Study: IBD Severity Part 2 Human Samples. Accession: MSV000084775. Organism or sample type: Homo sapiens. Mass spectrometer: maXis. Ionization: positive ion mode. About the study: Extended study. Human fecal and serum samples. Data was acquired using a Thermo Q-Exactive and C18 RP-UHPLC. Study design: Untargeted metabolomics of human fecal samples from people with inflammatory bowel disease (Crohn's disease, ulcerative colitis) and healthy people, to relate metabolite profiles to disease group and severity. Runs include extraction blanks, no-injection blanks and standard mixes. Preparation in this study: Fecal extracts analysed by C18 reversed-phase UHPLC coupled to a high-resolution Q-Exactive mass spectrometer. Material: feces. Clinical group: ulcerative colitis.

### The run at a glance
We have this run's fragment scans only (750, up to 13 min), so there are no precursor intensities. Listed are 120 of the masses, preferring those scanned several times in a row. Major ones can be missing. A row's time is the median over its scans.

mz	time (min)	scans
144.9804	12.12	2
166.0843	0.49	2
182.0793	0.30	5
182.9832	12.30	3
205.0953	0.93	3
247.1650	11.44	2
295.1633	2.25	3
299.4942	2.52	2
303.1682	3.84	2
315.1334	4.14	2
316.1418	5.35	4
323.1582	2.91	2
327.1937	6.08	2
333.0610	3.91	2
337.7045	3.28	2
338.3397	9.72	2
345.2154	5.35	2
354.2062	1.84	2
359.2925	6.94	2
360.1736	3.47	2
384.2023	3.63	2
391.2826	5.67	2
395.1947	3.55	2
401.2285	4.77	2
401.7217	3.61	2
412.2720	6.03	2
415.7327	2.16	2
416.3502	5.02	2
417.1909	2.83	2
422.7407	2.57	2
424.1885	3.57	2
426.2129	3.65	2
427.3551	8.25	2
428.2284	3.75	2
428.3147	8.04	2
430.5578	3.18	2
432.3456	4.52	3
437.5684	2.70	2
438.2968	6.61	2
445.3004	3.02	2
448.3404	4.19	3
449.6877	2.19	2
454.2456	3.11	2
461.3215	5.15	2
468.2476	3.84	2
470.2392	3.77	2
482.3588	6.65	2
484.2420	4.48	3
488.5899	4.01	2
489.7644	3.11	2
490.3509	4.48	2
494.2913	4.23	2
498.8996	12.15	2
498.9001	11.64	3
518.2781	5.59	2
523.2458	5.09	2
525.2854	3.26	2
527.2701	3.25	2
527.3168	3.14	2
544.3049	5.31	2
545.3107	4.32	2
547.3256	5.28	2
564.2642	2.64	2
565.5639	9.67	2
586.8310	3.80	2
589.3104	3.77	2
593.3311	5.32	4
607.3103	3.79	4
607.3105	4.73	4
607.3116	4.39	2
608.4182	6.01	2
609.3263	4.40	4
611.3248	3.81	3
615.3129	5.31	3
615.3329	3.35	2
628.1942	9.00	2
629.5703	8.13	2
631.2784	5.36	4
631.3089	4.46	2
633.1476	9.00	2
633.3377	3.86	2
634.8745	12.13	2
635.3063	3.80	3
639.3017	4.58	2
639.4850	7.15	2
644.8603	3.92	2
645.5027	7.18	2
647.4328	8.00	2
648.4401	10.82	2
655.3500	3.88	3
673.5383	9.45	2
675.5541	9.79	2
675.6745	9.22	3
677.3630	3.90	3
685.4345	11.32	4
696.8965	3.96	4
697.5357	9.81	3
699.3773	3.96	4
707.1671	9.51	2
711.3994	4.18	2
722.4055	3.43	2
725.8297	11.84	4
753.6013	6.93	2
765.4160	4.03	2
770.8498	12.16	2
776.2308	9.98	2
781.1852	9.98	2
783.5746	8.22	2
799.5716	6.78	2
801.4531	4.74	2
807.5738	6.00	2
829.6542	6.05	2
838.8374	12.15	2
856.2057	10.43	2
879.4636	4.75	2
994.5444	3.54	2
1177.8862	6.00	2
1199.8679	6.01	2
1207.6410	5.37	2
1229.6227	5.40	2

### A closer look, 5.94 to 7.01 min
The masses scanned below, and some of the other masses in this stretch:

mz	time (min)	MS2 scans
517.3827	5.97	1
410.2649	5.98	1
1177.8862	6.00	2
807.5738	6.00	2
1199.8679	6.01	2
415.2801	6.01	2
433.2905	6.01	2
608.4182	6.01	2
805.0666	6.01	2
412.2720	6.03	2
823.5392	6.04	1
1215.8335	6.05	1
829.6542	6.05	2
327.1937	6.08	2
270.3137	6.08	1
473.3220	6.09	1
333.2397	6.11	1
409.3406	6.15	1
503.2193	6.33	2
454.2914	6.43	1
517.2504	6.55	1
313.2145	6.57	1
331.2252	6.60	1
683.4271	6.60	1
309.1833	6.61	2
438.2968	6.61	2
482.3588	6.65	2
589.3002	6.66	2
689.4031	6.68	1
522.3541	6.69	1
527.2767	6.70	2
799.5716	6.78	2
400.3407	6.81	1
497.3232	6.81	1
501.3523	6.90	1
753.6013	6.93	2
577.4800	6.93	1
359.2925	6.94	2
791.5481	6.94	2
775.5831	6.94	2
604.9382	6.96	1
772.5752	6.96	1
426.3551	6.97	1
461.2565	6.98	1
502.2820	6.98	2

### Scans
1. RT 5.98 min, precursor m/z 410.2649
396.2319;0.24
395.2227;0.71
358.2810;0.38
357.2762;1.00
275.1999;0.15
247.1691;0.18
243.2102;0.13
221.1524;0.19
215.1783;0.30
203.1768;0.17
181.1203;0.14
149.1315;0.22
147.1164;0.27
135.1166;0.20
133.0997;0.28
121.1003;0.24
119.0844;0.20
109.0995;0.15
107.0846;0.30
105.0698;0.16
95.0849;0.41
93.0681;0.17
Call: Low-mass fragments fit 149.1315 C11H17+, 147.1164 C11H15+, 135.1166 C10H15+, 133.0997 C10H13+, 121.1003 C9H13+, 119.0844 C9H11+, 109.0995 C8H13+, 107.0846 C8H11+, 105.0698 C8H9+, 95.0849 C7H11+.

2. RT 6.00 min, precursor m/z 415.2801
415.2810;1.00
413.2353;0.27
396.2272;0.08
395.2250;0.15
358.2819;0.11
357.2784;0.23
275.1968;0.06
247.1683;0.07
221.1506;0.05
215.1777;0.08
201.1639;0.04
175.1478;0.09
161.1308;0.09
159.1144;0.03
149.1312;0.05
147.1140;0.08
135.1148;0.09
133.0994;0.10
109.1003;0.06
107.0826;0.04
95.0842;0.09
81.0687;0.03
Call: The ion is C24H40NaO4+.
Peak formulas, by exact mass:
415.2810: C24H40NaO4+ (precursor)
247.1683: C16H23O2+
215.1777: C16H23+
161.1308: C12H17+
159.1144: C12H15+
149.1312: C11H17+
135.1148: C10H15+
133.0994: C10H13+
109.1003: C8H13+
95.0842: C7H11+
81.0687: C6H9+

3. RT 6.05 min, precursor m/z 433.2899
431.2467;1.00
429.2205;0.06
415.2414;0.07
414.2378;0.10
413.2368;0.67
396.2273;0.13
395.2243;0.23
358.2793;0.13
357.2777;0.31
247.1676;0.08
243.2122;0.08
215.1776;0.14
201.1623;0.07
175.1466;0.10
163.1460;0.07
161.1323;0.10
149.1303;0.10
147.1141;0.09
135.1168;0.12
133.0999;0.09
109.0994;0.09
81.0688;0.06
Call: The ion is C24H42NaO5+. This ion alone may not settle the call. Some main peaks are unassigned, so the spectrum may be mixed.

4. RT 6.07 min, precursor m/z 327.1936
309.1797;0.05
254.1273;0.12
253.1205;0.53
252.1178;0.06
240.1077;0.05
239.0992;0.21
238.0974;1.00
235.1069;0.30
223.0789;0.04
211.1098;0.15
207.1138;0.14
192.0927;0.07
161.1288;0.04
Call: The ion is C21H27O3+.
Chance of each structure for C21H26O3 [M+H]+:
8% 3-(1-hydroxypentyl)-6,6,9-trimethylbenzo[c]chromen-1-ol, CCCCC(O)c1cc(O)c2c(c1)OC(C)(C)c1ccc(C)cc1-2
3% 11-Hydroxycannabinol, CCCCCc1cc(O)c2c(c1)OC(C)(C)c1ccc(CO)cc1-2
89% something else
Peak formulas, by exact mass:
254.1273: C17H18O2+•
253.1205: C17H17O2+ (C4H10O lost)
238.0974: C16H14O2+•
211.1098: C15H15O+
207.1138: C16H15+

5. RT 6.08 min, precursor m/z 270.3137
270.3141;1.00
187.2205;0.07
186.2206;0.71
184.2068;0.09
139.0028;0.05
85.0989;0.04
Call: The ion is C18H40N+. Likely class: Organonitrogen compounds. This scan alone may not settle the call.
Peak formulas, by exact mass:
270.3141: C18H40N+ (precursor)
186.2206: C12H28N+ (C6H12 lost)

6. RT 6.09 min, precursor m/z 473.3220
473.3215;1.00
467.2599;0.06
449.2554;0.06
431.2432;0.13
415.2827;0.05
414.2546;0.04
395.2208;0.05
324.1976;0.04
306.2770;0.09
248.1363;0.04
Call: Best ion formula, uncertain: C27H46NaO5+. This scan alone may not settle the call.

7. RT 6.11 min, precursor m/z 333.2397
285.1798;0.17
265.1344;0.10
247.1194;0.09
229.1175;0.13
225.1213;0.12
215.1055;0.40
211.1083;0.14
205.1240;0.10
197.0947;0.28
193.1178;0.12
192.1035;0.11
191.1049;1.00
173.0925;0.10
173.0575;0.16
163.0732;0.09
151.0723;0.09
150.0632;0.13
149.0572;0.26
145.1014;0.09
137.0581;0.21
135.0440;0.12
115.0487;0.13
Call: Best ion formula, uncertain: C21H33O3+. Some main peaks are unassigned, so the spectrum may be mixed.

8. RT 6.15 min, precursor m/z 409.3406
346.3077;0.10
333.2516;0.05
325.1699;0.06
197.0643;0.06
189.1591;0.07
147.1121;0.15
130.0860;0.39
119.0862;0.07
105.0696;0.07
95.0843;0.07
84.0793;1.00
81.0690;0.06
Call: C24H44N2O3, [M+H]+: FA 18:2 amide of lysine or an isomer (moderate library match).
Peak formulas, by exact mass:
346.3077: C23H40NO+ (CH5NO2 lost)
147.1121: C6H15N2O2+
130.0860: C6H12NO2+
105.0696: C8H9+
95.0843: C7H11+
84.0793: C5H10N+
81.0690: C6H9+

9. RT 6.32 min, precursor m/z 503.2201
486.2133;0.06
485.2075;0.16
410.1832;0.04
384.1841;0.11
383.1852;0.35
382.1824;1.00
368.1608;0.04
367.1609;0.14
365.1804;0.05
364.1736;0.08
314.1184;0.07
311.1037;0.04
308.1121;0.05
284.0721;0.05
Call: Mass differences fit H2O to 485.2075. Candidate ion formulas, none certain: C26H35N2O6S+, score 0.13.

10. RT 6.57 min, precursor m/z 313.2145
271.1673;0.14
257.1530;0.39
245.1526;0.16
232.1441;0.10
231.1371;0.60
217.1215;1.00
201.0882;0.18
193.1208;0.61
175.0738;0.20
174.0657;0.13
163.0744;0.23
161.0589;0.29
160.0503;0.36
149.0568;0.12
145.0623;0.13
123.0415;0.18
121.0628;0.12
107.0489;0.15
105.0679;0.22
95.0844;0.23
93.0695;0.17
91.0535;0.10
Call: The ion is C21H29O2+.
Chance of each structure for C21H30O3 [M+H-H2O]+:
30% 11-Hydroxy-THC, CCCCCc1cc(O)c2c(c1)OC(C)(C)C1CCC(CO)=CC21
14% 7-Hydroxycannabidiol, C=C(C)C1CCC(CO)=CC1c1c(O)cc(CCCCC)cc1O
12% Cannabielsoin, C=C(C)C1CCC(C)(O)C2Oc3cc(CCCCC)cc(O)c3C12
9% 6beta-hydroxycannabidiol, C=C(C)C1CC(O)C(C)=CC1c1c(O)cc(CCCCC)cc1O
6% CCCCCc1cc(O)c2c(c1)OC(C)(CC(O)C=C(C)C)C=C2
29% something else
Peak formulas, by exact mass:
271.1673: C18H23O2+ (C3H6 lost)
257.1530: C17H21O2+ (C4H8 lost)
245.1526: C16H21O2+ (C5H8 lost)
232.1441: C15H20O2+•
231.1371: C15H19O2+ (C6H10 lost)
217.1215: C14H17O2+ (C7H12 lost)
201.0882: C13H13O2+
193.1208: C12H17O2+
175.0738: C11H11O2+
174.0657: C11H10O2+•
163.0744: C10H11O2+
161.0589: C10H9O2+
160.0503: C10H8O2+•
145.0623: C10H9O+
121.0628: C8H9O+
107.0489: C7H7O+
105.0679: C8H9+
95.0844: C7H11+
93.0695: C7H9+
91.0535: C7H7+

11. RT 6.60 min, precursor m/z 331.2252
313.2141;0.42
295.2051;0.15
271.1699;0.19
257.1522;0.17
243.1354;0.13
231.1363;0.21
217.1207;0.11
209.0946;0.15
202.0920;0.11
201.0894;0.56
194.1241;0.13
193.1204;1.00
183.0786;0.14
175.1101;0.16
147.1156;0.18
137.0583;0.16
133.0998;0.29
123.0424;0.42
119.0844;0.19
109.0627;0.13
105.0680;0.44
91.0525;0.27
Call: The ion is C21H31O3+.
Peak formulas, by exact mass:
313.2141: C21H29O2+ (H2O lost)
257.1522: C17H21O2+ (C4H10O lost)
243.1354: C16H19O2+ (C5H12O lost)
231.1363: C15H19O2+
217.1207: C14H17O2+
201.0894: C13H13O2+
193.1204: C12H17O2+
175.1101: C12H15O+
147.1156: C11H15+
137.0583: C8H9O2+
133.0998: C10H13+
123.0424: C7H7O2+
119.0844: C9H11+
109.0627: C7H9O+
105.0680: C8H9+
91.0525: C7H7+

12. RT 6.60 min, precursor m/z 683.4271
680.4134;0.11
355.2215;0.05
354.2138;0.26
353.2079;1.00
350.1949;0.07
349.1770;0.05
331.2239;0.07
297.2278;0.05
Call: Tentatively 11-Hydroxy-THC, CCCCCc1cc(O)c2c(c1)OC(C)(C)C1CCC(CO)=CC21 or a related isomer (C21H30O3, [2M+Na]+). This ion alone may not settle the call.
Peak formulas, by exact mass:
349.1770: C23H25O3+
331.2239: C21H31O3+

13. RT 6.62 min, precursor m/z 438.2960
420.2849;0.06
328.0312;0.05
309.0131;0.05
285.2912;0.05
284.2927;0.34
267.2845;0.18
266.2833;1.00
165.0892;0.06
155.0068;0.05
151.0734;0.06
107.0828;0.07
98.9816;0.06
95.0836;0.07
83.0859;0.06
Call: [M+H]+ of C21H44NO6P. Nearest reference: LPE O-16:1; the fit is partial.
Peak formulas, by exact mass:
420.2849: C21H43NO5P+ (H2O lost)
284.2927: C18H38NO+
266.2833: C18H36N+
95.0836: C7H11+
83.0859: C6H11+

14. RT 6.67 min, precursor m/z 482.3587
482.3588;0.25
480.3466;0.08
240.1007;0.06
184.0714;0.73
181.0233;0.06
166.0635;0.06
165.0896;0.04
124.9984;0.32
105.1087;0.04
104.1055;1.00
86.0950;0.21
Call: Tentative: LPC O-16:0 (C24H52NO6P, [M+H]+).
Peak formulas, by exact mass:
482.3588: C24H53NO6P+ (precursor)
184.0714: C5H15NO4P+
124.9984: C2H6O4P+
104.1055: C5H14NO+
86.0950: C5H12N+

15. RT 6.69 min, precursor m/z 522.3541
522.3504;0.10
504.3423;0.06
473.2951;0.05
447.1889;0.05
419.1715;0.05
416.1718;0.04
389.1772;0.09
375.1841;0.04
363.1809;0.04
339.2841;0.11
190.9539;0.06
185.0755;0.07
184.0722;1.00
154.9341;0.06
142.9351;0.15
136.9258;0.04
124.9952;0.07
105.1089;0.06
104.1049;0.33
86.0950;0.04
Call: [M+H]+ of LPC 18:1, C26H52NO7P (rule-based lipid annotation).
Peak formulas, by exact mass:
522.3504: C26H53NO7P+ (precursor)
504.3423: C26H51NO6P+ (H2O lost)
473.2951: C25H46O6P+
339.2841: C21H39O3+
184.0722: C5H15NO4P+
104.1049: C5H14NO+
86.0950: C5H12N+

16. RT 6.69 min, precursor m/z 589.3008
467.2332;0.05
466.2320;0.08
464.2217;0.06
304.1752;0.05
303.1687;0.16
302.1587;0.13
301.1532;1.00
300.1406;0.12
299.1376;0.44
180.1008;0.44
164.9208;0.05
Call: Ion C33H41N4O6+, likely [M+H]+ of C33H40N4O6; structure open. Likely class: Tetrapyrroles and derivatives.
Peak formulas, by exact mass:
303.1687: C17H23N2O3+
301.1532: C17H21N2O3+
299.1376: C17H19N2O3+
180.1008: C10H14NO2+

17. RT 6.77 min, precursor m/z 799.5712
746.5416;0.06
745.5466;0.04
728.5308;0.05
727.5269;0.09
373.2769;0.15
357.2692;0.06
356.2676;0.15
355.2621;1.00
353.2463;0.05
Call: Tentatively CC(CCC(=O)OC1CCC2(C)C(C1)CC(O)C1C2CC(O)C2(C)C(C(C)CCC(=O)O)CCC12)C1CCC2C3C(O)CC4CC(O)CCC4(C)C3CC(O)C12C or a related isomer (C48H78O9, [M+H]+).
Chance of each structure for C48H78O9 [M+H]+:
38% CC(CCC(=O)OC1CCC2(C)C(C1)CC(O)C1C2CC(O)C2(C)C(C(C)CCC(=O)O)CCC12)C1CCC2C3C(O)CC4CC(O)CCC4(C)C3CC(O)C12C
32% CC(CCC(=O)OC(=O)CCC(C)C1CCC2C3C(O)CC4CC(O)CCC4(C)C3CC(O)C12C)C1CCC2C3C(O)CC4CC(O)CCC4(C)C3CC(O)C12C
30% something else
Peak formulas, by exact mass:
727.5269: C48H71O5+
355.2621: C24H35O2+
353.2463: C24H33O2+

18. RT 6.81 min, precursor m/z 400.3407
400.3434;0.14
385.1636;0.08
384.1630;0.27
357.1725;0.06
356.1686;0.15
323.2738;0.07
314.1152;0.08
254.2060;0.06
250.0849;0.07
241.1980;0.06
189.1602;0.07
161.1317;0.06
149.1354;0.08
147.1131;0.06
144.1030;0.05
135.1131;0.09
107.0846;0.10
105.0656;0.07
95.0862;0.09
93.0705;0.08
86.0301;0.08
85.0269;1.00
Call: The ion is C23H46NO4+.
Peak formulas, by exact mass:
161.1317: C12H17+
107.0846: C8H11+
85.0269: C4H5O2+

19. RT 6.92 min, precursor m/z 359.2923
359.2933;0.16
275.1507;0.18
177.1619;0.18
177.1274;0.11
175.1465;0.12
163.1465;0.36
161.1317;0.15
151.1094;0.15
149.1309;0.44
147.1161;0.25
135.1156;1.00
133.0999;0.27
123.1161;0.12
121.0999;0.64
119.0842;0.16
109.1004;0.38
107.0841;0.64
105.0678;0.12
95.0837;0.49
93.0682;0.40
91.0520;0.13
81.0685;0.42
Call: The ion is C24H39O2+. Likely class: Steroids and steroid derivatives.
Peak formulas, by exact mass:
359.2933: C24H39O2+ (precursor)
177.1619: C13H21+
175.1465: C13H19+
163.1465: C12H19+
161.1317: C12H17+
151.1094: C10H15O+
149.1309: C11H17+
147.1161: C11H15+
135.1156: C10H15+
133.0999: C10H13+
123.1161: C9H15+
121.0999: C9H13+
119.0842: C9H11+
109.1004: C8H13+
107.0841: C8H11+
95.0837: C7H11+
93.0682: C7H9+
81.0685: C6H9+

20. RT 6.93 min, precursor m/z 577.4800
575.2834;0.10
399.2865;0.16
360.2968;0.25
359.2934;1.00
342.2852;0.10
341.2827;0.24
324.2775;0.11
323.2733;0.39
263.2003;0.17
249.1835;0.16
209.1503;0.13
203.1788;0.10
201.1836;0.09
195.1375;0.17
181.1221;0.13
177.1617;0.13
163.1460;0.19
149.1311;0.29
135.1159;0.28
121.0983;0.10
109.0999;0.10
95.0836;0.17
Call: Low-mass fragments fit 163.1460 C12H19+, 149.1311 C11H17+, 135.1159 C10H15+, 109.0999 C8H13+.

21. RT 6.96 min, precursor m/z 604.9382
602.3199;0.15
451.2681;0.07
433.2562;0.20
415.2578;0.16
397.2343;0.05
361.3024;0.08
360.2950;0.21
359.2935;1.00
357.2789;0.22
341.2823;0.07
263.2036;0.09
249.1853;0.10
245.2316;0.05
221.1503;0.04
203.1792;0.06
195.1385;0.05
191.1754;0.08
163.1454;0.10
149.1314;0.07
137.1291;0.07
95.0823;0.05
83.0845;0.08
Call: Low-mass fragments fit 149.1314 C11H17+, 83.0845 C6H11+.

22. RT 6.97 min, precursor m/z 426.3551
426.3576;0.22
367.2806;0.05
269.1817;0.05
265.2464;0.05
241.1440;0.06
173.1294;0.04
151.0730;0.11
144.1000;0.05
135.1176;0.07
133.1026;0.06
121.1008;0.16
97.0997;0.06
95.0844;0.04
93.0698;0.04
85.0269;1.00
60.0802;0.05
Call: Level 3: CAR 18:1 | C25H47NO4 | [M+H]+.
Peak formulas, by exact mass:
426.3576: C25H48NO4+ (precursor)
367.2806: C22H39O4+ (C3H9N lost)
151.0730: C9H11O2+
144.1000: C7H14NO2+
121.1008: C9H13+
97.0997: C7H13+
95.0844: C7H11+
93.0698: C7H9+
85.0269: C4H5O2+
60.0802: C3H10N+

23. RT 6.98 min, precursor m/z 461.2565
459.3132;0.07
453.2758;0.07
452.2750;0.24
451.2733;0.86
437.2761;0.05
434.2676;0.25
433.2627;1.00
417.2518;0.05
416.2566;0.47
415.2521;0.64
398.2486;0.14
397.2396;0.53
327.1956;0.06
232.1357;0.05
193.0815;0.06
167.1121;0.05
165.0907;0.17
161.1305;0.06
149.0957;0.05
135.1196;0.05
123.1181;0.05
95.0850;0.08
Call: Mass differences fit CH2O2 + H2O to 397.2396. Low-mass fragments fit 161.1305 C12H17+, 95.0850 C7H11+.

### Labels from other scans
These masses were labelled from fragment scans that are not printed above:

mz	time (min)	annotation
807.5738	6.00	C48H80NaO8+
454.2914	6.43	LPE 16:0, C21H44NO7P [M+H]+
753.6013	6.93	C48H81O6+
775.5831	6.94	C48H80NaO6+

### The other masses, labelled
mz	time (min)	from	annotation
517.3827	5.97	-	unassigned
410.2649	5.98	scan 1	unassigned
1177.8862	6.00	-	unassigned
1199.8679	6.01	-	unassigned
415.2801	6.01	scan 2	C24H40NaO4+
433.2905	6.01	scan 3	probably C24H42NaO5+ (the spectrum may be mixed)
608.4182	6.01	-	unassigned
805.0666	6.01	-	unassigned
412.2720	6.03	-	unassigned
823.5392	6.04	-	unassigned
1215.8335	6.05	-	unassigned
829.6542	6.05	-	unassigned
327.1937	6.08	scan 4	C21H27O3+
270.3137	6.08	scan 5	probably C18H40N+
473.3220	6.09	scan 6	tentatively C27H46NaO5+
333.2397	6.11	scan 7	tentatively C21H33O3+ (the spectrum may be mixed)
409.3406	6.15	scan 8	tentatively FA 18:2 amide of lysine or an isomer, C24H44N2O3 [M+H]+
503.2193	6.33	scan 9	unassigned
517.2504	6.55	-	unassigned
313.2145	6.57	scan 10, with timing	probably [M+H-H2O]+ of the molecule that gives 683.4271 (tentatively 11-Hydroxy-THC or an isomer)
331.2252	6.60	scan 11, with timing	probably [M+H]+ of the molecule that gives 683.4271 (tentatively 11-Hydroxy-THC or an isomer)
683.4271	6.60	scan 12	tentatively 11-Hydroxy-THC or an isomer, C21H30O3 [2M+Na]+
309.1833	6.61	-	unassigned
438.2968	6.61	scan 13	tentatively LPE O-16:1 or an isomer, C21H44NO6P [M+H]+
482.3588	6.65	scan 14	tentatively LPC O-16:0 or an isomer, C24H52NO6P [M+H]+
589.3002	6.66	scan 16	probably C33H40N4O6 [M+H]+
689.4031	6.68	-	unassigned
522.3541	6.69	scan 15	LPC 18:1, C26H52NO7P [M+H]+
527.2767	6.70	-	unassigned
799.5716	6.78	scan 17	tentatively CC(CCC(=O)OC1CCC2(C)C(C1)CC(O)C1C2CC(O)C2(C)C(C(C)CCC(=O)O)CCC12)C1CCC2C3C(O)CC4CC(O)CCC4(C)C3CC(O)C12C or an isomer, C48H78O9 [M+H]+
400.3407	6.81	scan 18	C23H46NO4+
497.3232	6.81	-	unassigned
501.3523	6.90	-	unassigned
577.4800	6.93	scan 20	unassigned
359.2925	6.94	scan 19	C24H39O2+
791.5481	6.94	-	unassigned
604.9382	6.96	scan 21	unassigned
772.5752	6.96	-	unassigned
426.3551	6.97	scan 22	CAR 18:1, C25H47NO4 [M+H]+
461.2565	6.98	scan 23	unassigned
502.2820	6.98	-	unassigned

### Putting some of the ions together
- At 6.60 min, 3 masses probably come from one molecule, tentatively 11-Hydroxy-THC or an isomer (C21H30O3): 683.4271 [2M+Na]+, 331.2252 [M+H]+ and 313.2145 [M+H-H2O]+.